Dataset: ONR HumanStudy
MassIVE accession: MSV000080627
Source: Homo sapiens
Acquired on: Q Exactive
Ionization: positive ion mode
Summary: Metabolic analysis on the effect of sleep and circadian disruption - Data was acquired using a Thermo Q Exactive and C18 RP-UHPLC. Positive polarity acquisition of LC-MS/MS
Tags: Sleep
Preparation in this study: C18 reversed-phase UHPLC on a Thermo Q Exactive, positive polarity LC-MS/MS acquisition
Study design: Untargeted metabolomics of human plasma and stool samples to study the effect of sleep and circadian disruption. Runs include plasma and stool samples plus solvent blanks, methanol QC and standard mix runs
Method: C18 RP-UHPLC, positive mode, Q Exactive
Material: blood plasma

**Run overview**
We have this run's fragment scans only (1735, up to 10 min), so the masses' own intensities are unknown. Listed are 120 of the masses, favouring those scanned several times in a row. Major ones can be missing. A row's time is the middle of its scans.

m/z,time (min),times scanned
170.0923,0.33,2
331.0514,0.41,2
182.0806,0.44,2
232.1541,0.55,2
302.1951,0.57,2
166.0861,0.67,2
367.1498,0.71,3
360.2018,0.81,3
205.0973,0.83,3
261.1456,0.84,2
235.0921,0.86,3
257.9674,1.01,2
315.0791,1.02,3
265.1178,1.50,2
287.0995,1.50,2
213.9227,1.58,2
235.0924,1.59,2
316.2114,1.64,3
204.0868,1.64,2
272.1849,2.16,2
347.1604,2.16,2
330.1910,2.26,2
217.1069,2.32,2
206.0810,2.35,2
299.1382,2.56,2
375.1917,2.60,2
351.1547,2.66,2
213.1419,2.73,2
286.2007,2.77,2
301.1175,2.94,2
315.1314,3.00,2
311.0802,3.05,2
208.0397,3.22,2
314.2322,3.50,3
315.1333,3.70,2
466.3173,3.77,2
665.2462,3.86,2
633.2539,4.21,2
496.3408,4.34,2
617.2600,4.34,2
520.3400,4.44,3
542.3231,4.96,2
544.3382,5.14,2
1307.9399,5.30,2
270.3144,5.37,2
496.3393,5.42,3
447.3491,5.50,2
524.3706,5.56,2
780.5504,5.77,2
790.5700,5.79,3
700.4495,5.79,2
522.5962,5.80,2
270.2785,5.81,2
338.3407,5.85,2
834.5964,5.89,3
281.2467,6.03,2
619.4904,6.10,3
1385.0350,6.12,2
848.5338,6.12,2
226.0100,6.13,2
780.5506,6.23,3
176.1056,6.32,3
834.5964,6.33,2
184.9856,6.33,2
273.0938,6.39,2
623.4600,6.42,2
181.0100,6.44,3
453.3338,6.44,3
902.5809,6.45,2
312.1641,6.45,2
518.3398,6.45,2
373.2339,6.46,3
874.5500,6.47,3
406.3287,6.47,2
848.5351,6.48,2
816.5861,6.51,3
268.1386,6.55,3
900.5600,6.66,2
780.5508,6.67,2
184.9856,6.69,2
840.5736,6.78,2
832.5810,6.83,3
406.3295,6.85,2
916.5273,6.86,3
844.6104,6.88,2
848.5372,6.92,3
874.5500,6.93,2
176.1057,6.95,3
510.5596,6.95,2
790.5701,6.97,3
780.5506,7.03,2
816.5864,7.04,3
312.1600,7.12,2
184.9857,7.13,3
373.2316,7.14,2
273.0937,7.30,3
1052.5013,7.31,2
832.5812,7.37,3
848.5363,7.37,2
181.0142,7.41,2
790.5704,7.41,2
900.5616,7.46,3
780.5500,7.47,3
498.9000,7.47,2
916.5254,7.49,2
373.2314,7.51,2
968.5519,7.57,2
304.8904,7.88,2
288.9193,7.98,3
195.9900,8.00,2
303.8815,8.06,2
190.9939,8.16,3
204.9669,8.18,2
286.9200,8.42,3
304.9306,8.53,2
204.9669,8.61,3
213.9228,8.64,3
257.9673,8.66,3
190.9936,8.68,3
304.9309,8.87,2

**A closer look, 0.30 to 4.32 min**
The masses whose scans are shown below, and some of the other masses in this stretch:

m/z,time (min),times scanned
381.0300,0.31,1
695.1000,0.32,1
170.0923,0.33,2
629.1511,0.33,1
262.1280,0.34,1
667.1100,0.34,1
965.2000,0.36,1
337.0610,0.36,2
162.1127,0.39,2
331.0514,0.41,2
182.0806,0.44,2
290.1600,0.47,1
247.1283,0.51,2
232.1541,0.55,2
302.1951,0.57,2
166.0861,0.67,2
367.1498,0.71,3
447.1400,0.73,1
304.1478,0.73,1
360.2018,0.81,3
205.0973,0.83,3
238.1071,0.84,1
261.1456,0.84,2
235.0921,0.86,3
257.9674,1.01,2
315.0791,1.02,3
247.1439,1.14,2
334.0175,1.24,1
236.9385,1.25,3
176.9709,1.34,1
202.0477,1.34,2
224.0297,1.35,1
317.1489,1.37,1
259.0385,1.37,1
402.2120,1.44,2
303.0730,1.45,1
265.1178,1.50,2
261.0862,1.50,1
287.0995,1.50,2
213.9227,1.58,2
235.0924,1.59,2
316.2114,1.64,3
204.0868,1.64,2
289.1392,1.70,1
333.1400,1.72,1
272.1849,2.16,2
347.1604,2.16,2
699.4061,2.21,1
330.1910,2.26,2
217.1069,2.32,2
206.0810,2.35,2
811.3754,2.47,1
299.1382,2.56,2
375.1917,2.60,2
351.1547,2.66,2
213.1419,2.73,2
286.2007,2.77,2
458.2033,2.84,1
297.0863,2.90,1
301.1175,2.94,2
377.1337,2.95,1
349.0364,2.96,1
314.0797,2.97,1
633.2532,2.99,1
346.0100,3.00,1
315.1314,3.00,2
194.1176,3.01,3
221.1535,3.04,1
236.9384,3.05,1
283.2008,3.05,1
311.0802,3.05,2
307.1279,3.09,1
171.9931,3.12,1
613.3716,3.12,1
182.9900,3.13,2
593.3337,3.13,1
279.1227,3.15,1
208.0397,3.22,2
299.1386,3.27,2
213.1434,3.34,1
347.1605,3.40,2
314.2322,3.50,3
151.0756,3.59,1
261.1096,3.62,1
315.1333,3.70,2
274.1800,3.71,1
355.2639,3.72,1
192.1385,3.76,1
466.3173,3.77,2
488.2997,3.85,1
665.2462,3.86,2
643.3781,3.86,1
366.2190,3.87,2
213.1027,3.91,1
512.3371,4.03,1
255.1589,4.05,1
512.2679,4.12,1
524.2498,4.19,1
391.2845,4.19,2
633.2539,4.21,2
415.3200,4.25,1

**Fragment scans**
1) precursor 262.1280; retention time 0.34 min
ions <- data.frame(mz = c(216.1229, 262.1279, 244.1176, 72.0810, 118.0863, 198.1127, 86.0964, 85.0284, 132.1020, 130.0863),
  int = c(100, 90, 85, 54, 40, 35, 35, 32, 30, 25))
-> Best ion formula, uncertain: C11H20NO6+. Estimated probability 0.76.
Chance of each structure for C11H21NO7 [M+H-H2O]+: N-(1-Deoxy-1-fructosyl)valine, CC(C)C(NCC1(O)OC(CO)C(O)C1O)C(=O)O: 17% | CC(C)C(NCC(=O)C(O)C(O)C(O)CO)C(=O)O: 6% | none of these: 77%
Assigned peaks: 262.1279 C11H20NO6+ precursor | 244.1176 C11H18NO5+ | 216.1229 C10H18NO4+ | 198.1127 C10H16NO3+ | 132.1020 C6H14NO2+ | 130.0863 C6H12NO2+ | 118.0863 C5H12NO2+ | 86.0964 C5H12N+ | 85.0284 C4H5O2+ | 72.0810 C4H10N+

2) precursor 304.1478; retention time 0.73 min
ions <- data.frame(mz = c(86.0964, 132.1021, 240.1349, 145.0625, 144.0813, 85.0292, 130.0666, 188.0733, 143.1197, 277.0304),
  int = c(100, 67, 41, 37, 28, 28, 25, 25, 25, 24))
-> By mass alone: 144.0813 C10H10N+, 86.0964 C5H12N+, 85.0292 C4H5O2+. Commonly read as 86.0964 (leucine or isoleucine immonium), though other structures fit.

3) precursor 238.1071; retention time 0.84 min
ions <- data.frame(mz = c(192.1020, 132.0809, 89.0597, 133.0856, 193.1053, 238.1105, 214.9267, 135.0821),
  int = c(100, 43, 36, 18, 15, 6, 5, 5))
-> C12H16NO4+; most likely C12H15NO4 as [M+H]+. No structure assigned. Estimated probability 0.98.
Assigned peaks: 192.1020 C11H14NO2+ | 132.0809 C9H10N+ | 89.0597 C4H9O2+

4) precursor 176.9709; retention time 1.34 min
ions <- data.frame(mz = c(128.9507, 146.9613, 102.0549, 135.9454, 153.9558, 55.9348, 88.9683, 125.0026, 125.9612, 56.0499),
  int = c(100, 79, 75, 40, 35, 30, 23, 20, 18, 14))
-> Likely inorganic or metal-containing ion. Estimated probability 0.80.

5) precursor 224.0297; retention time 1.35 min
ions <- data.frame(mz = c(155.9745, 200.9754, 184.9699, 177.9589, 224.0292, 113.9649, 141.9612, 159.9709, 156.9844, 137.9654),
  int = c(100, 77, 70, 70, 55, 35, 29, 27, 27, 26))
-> Likely inorganic or metal-containing ion. Estimated probability 0.80.

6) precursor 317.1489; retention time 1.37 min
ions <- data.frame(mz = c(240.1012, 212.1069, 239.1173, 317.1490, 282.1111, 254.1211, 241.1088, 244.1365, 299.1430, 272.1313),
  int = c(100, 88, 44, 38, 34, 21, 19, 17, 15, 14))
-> Best ion formula, uncertain: C17H21N2O4+. Estimated probability 0.66.
Assigned peaks: 317.1490 C17H21N2O4+ precursor | 282.1111 C17H16NO3+ | 241.1088 C15H15NO2+• | 240.1012 C15H14NO2+ | 239.1173 C15H15N2O+ | 212.1069 C14H14NO+

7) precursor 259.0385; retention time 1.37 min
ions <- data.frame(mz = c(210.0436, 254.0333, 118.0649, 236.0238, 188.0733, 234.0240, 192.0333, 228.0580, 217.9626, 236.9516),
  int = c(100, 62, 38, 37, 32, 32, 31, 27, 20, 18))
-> Likely iron adduct ion: FeC11H16O2Na+. Estimated probability 0.80.

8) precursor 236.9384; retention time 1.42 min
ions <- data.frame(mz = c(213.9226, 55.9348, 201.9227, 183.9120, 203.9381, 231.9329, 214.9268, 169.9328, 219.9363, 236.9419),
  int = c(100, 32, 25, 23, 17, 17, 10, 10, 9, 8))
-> Likely inorganic or metal-containing ion. Estimated probability 0.80.

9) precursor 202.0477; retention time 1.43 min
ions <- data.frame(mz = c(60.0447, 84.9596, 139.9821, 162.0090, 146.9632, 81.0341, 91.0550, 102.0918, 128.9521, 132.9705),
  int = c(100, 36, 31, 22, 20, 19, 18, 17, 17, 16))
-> The ion is C9H9NNaO3+. This ion alone may not settle the call.

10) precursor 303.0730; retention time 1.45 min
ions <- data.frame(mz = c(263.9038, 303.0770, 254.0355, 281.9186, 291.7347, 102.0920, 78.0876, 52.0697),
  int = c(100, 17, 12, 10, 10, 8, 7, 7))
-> Best ion formula, uncertain: C13H16KN2O4+. This ion alone may not settle the call. Some main peaks are unassigned, so the spectrum may be mixed.

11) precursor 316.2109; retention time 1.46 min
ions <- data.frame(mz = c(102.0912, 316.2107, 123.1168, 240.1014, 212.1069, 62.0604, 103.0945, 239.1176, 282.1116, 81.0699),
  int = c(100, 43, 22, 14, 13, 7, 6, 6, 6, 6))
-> C16H30NO5+; most likely C16H29NO5 as [M+H]+. No structure assigned. Estimated probability 0.88.
Chance of each structure for C16H29NO5 [M+H]+: COC(=O)CCC(=O)OCCN1C(C)(C)CC(O)CC1(C)C: 11% | CC1(C)CC(OC(=O)CCCC(=O)O)CC(C)(C)N1CCO (in silico): 3% | COC(=O)CCC(=O)OC1CC(C)(C)N(CCO)C(C)(C)C1 (in silico): 3% | none of these: 83%
Assigned peaks: 316.2107 C16H30NO5+ precursor | 123.1168 C9H15+ | 102.0912 C5H12NO+ | 81.0699 C6H9+ | 62.0604 C2H8NO+

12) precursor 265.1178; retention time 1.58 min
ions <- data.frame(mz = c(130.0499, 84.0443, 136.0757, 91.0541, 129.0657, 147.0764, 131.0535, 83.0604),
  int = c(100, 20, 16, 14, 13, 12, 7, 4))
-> Level 2: Phenylacetylglutamine | C13H16N2O4 | [M+H]+ | c1ccccc1CC(=O)NC(CCC(N)=O)C(=O)O.
Assigned peaks: 147.0764 C5H11N2O3+ (*NC(CCC(N)=O)C(=O)O) | 136.0757 C8H10NO+ (*NC(=O)Cc1ccccc1) | 130.0499 C5H8NO3+ (*C(CCC(N)=O)C(=O)O) | 129.0657 C5H9N2O2+ | 91.0541 C7H7+ benzyl/tropylium | 84.0443 C4H6NO+ | 83.0604 C4H7N2+

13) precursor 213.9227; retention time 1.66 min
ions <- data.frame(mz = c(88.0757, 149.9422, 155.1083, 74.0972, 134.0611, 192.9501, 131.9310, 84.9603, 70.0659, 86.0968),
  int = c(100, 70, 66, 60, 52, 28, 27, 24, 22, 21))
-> Likely inorganic or metal-containing ion. This scan alone may not settle the call. Estimated probability 0.78.

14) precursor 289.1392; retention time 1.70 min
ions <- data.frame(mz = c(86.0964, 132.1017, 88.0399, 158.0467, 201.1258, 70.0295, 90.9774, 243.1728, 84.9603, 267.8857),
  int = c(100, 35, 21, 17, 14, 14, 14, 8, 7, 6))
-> C12H21N2O6+; most likely C12H20N2O6 as [M+H]+. No structure assigned. Estimated probability 0.97.
Assigned peaks: 158.0467 C9H6N2O+• | 132.1017 C6H14NO2+ | 88.0399 C3H6NO2+ | 86.0964 C5H12N+ | 70.0295 C3H4NO+

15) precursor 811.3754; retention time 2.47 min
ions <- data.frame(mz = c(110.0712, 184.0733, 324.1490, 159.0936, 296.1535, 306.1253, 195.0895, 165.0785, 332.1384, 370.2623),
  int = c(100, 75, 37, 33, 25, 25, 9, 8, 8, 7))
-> No annotation.

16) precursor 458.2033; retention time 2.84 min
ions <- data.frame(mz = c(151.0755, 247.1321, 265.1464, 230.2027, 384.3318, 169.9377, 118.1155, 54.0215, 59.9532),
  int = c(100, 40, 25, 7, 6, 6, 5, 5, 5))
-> The ion is C21H32NO10+. Estimated probability 1.00.
Assigned peaks: 265.1464 C18H19NO+• | 247.1321 C15H19O3+ | 151.0755 C9H11O2+

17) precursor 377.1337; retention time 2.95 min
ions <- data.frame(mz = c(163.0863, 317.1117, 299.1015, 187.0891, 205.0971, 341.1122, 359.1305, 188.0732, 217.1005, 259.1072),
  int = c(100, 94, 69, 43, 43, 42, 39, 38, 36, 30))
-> Likely calcium adduct ion: CaC18H27NO3S+. Estimated probability 0.67.

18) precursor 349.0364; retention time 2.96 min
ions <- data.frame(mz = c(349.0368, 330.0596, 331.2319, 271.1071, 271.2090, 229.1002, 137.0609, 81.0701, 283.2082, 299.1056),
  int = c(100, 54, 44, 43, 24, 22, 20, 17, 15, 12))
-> Best ion formula, uncertain: C12H14KN4O4S+. This scan alone may not settle the call. Some main peaks are unassigned, so the spectrum may be mixed.

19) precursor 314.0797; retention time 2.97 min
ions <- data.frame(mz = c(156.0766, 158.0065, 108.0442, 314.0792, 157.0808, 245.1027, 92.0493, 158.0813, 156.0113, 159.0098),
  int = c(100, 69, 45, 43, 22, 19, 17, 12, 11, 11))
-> By mass alone: 92.0493 C6H6N+. Ranked ion formulas (unconfirmed): C12H16N3O5S+ 0.35.

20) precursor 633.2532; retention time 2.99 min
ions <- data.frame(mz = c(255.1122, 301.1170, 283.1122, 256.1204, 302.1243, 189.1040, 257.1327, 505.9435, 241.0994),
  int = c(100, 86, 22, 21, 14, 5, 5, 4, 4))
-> The ion is C32H41O13+. This ion alone may not settle the call. Some main peaks are unassigned, so the spectrum may be mixed.

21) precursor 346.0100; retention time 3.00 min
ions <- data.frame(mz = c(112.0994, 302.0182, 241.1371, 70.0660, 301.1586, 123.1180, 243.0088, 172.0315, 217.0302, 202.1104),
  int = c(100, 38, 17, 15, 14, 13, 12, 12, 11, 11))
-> Likely metal adduct ion. Estimated probability 0.58.

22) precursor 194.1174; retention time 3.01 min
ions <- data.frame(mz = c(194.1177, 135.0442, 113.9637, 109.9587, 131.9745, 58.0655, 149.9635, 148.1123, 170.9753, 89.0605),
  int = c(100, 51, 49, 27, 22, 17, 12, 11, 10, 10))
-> Best ion formula, uncertain: C11H16NO2+.

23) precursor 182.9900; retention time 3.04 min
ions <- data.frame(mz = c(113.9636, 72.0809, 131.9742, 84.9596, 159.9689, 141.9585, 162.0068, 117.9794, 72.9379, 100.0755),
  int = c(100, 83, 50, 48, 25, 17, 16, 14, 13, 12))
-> Likely inorganic or metal-containing ion. Estimated probability 0.80.

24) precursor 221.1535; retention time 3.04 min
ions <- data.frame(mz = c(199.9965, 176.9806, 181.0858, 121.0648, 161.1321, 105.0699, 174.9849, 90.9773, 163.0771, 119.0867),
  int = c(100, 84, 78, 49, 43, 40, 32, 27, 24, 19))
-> Best ion formula, uncertain: C14H21O2+. Some main peaks are unassigned, so the spectrum may be mixed.

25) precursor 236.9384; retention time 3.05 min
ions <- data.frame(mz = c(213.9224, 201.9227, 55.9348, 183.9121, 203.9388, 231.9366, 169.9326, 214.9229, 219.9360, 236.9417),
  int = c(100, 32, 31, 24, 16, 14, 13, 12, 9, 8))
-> Likely inorganic or metal-containing ion. Estimated probability 0.80.

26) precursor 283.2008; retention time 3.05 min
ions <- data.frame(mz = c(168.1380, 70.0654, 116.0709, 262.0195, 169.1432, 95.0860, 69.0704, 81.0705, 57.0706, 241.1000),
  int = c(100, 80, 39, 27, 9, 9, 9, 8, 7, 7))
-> By mass alone: 116.0709 C5H10NO2+, 95.0860 C7H11+, 81.0705 C6H9+, 70.0654 C4H8N+, 69.0704 C5H9+, 57.0706 C4H9+. Commonly read as 70.0654 (proline immonium), though other structures fit. Ranked ion formulas (unconfirmed): C15H27N2O3+ 0.43.

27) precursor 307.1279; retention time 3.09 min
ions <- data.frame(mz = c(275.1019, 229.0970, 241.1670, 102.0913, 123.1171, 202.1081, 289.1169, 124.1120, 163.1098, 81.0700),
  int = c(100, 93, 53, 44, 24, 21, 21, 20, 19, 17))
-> C15H19N2O5+; most likely C15H18N2O5 as [M+H]+. No structure assigned. This scan alone may not settle the call. Estimated probability 0.79.
Assigned peaks: 289.1169 C15H17N2O4+ | 275.1019 C14H15N2O4+ | 229.0970 C13H13N2O2+ | 202.1081 C9H16NO4+ | 124.1120 C8H14N+ | 123.1171 C9H15+ | 102.0913 C5H12NO+ | 81.0700 C6H9+

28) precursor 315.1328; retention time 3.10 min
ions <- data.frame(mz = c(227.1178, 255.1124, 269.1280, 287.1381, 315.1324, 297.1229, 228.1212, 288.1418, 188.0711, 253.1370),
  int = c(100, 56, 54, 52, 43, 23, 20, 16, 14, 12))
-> C17H19N2O4+; most likely C17H18N2O4 as [M+H]+. No structure assigned. Estimated probability 0.79.
Chance of each structure for C17H18N2O4 [M+H]+: C=CC1=C(C)C(=O)NC1=Cc1[nH]c(C=O)c(CCC(=O)O)c1C: 27% | C=CC1=C(C)C(=Cc2[nH]c(C=O)c(CCC(=O)O)c2C)NC1=O: 6% | none of these: 67%
Assigned peaks: 315.1324 C17H19N2O4+ precursor | 297.1229 C17H17N2O3+ | 287.1381 C16H19N2O3+ | 269.1280 C16H17N2O2+ | 255.1124 C15H15N2O2+ | 227.1178 C14H15N2O+ | 188.0711 C11H10NO2+

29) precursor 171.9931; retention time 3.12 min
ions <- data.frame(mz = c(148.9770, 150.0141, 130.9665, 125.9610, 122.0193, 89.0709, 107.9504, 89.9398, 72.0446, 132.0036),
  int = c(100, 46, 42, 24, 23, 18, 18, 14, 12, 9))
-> Likely inorganic or metal-containing ion. Estimated probability 0.80.

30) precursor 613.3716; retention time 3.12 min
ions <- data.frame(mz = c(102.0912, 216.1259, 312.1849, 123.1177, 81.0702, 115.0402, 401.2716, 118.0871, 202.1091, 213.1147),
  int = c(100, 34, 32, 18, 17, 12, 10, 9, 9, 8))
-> By mass alone: 123.1177 C9H15+, 118.0871 C5H12NO2+, 81.0702 C6H9+.

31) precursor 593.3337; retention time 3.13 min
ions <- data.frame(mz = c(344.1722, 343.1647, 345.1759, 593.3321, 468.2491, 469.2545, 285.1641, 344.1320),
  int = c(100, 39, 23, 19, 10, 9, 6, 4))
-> C33H45N4O6+; most likely C33H44N4O6 as [M+H]+. No structure assigned. Estimated probability 0.74.
Chance of each structure for C33H44N4O6 [M+H]+: CCC1=C(C)C(Cc2[nH]c(C=C3N=C(CC4NC(=O)C(C)C4CC)C(C)=C3CCC(=O)O)c(CCC(=O)O)c2C)NC1=O (in silico): 16% | none of these: 84%
Assigned peaks: 593.3321 C33H45N4O6+ precursor | 468.2491 C26H34N3O5+ | 344.1722 C19H24N2O4+• | 343.1647 C19H23N2O4+ | 285.1641 C22H21+

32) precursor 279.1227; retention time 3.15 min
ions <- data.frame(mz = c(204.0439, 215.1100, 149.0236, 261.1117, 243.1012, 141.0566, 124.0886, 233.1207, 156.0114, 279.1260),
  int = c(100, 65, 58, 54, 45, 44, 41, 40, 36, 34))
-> Mass differences fit H2O to 261.1117, 2 H2O to 243.1012.

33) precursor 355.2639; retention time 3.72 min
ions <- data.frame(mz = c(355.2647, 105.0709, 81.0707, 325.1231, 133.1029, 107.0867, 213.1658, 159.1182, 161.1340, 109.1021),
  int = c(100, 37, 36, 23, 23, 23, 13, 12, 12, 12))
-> By mass alone: 109.1021 C8H13+, 105.0709 C8H9+, 81.0707 C6H9+.

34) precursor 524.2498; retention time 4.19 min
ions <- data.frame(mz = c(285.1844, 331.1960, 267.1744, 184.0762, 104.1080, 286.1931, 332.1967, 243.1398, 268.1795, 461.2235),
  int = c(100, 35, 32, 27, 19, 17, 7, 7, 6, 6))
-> The ion is C26H38NO10+. Estimated probability 0.98.
Assigned peaks: 286.1931 C19H26O2+• | 285.1844 C19H25O2+ | 267.1744 C19H23O+ | 184.0762 C12H10NO+

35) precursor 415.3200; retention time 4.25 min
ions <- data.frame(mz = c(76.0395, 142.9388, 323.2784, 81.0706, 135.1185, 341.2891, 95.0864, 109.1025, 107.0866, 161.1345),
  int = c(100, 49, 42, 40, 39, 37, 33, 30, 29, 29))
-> The ion is C27H43O3+. This scan alone may not settle the call. Some main peaks are unassigned, so the spectrum may be mixed.

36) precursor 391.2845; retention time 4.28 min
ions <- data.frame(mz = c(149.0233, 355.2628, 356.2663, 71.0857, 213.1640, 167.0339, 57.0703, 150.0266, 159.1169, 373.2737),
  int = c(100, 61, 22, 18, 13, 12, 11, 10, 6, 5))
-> The ion is C24H39O4+. Estimated probability 1.00.
Assigned peaks: 373.2737 C24H37O3+ | 355.2628 C24H35O2+ | 213.1640 C16H21+ | 167.0339 C8H7O4+ | 159.1169 C12H15+ | 149.0233 C8H5O3+ | 71.0857 C5H11+ | 57.0703 C4H9+

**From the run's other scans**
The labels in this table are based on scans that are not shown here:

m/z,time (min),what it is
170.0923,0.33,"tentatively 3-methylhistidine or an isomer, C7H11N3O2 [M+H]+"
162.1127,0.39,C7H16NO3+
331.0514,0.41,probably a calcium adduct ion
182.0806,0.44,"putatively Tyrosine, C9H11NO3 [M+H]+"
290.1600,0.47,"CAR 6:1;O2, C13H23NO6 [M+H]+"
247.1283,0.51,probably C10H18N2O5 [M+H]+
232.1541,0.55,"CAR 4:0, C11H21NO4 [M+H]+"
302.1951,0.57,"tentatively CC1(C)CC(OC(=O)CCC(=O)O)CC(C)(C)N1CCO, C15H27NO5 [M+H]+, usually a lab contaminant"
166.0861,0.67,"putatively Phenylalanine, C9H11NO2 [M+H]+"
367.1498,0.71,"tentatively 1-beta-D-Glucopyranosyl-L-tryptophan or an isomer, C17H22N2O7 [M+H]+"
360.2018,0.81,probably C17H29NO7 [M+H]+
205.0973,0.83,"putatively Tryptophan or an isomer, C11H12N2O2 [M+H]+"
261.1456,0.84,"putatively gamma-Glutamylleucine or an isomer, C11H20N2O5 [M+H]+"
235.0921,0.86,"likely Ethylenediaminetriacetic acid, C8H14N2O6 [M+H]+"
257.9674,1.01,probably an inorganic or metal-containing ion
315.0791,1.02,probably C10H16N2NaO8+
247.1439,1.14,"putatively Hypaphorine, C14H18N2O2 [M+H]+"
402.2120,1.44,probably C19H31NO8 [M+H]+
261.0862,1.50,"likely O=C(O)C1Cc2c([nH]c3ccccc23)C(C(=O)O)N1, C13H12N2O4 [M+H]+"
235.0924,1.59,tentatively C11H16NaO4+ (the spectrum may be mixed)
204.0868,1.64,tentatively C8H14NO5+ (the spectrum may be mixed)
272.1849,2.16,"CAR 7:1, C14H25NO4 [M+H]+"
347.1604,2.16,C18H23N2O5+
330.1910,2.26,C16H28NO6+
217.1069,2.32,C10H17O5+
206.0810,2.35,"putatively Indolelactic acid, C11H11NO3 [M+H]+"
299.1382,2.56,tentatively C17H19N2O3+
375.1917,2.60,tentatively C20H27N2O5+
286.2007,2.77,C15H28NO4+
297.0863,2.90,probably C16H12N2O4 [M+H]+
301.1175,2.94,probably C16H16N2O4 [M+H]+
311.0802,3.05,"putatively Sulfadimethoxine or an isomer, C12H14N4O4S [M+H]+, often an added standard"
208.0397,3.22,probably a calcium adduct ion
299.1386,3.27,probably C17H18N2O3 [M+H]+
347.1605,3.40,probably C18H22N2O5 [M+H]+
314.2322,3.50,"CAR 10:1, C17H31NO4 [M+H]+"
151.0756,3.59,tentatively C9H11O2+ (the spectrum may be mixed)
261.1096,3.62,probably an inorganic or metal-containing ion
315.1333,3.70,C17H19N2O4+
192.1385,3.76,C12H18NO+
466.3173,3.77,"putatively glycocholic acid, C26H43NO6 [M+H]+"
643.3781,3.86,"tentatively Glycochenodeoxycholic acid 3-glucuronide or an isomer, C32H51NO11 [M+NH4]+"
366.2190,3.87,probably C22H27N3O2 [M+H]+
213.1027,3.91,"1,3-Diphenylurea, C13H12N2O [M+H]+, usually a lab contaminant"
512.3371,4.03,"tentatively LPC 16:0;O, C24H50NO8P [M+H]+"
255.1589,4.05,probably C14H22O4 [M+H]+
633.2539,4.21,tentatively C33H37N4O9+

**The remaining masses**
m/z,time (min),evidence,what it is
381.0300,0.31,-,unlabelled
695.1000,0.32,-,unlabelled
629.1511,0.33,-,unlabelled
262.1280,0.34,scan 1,tentatively C11H20NO6+
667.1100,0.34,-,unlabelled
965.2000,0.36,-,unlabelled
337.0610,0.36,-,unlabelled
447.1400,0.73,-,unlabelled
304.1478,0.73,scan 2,unlabelled
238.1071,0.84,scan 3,probably C12H15NO4 [M+H]+
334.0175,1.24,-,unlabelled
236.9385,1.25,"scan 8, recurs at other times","probably an inorganic or metal-containing ion (perhaps background, or a peak's tail)"
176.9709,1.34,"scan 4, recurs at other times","probably an inorganic or metal-containing ion (perhaps background, or a peak's tail)"
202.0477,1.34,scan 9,probably C9H9NNaO3+
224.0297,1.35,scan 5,probably an inorganic or metal-containing ion
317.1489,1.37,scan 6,tentatively C17H21N2O4+
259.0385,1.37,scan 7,probably an iron adduct ion
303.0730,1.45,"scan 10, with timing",probably [M+K]+ of the molecule that gives 265.1178 (putatively Phenylacetylglutamine)
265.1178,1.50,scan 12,"putatively Phenylacetylglutamine, C13H16N2O4 [M+H]+"
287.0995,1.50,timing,probably [M+Na]+ of the molecule that gives 265.1178 (putatively Phenylacetylglutamine)
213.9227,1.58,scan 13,probably an inorganic or metal-containing ion
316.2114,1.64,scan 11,probably C16H29NO5 [M+H]+
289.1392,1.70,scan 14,probably C12H20N2O6 [M+H]+
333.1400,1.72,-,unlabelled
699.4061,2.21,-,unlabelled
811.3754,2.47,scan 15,unlabelled
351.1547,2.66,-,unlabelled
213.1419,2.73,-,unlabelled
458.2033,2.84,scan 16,C21H32NO10+
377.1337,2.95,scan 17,probably a calcium adduct ion
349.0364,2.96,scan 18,tentatively C12H14KN4O4S+ (the spectrum may be mixed)
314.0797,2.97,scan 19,unlabelled
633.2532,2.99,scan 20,probably C32H41O13+ (the spectrum may be mixed)
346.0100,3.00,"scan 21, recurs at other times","probably a metal adduct ion (perhaps background, or a peak's tail)"
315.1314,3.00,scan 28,probably C17H18N2O4 [M+H]+
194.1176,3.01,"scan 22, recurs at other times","tentatively C11H16NO2+ (perhaps background, or a peak's tail)"
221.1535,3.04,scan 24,tentatively C14H21O2+ (the spectrum may be mixed)
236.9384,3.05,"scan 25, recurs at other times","probably an inorganic or metal-containing ion (perhaps background, or a peak's tail)"
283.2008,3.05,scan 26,unlabelled
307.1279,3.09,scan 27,probably C15H18N2O5 [M+H]+
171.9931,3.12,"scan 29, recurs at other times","probably an inorganic or metal-containing ion (perhaps background, or a peak's tail)"
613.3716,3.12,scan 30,unlabelled
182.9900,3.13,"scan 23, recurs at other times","probably an inorganic or metal-containing ion (perhaps background, or a peak's tail)"
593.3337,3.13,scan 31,probably C33H44N4O6 [M+H]+
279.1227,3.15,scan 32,unlabelled
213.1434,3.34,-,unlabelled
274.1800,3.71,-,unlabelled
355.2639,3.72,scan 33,unlabelled
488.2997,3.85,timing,probably [M+Na]+ of the molecule that gives 466.3173 (putatively glycocholic acid)
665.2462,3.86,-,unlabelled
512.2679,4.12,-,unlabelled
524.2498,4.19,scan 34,C26H38NO10+
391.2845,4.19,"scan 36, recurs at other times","C24H39O4+ (perhaps background, or a peak's tail)"
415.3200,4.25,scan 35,probably C27H43O3+ (the spectrum may be mixed)

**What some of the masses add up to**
- At 1.50 min, 3 masses probably come from one molecule, putatively Phenylacetylglutamine (C13H16N2O4): 265.1178 [M+H]+, 287.0995 [M+Na]+ and 303.0730 [M+K]+.
- At 3.77 min, 2 masses probably come from one molecule, putatively glycocholic acid (C26H43NO6): 466.3173 [M+H]+ and 488.2997 [M+Na]+.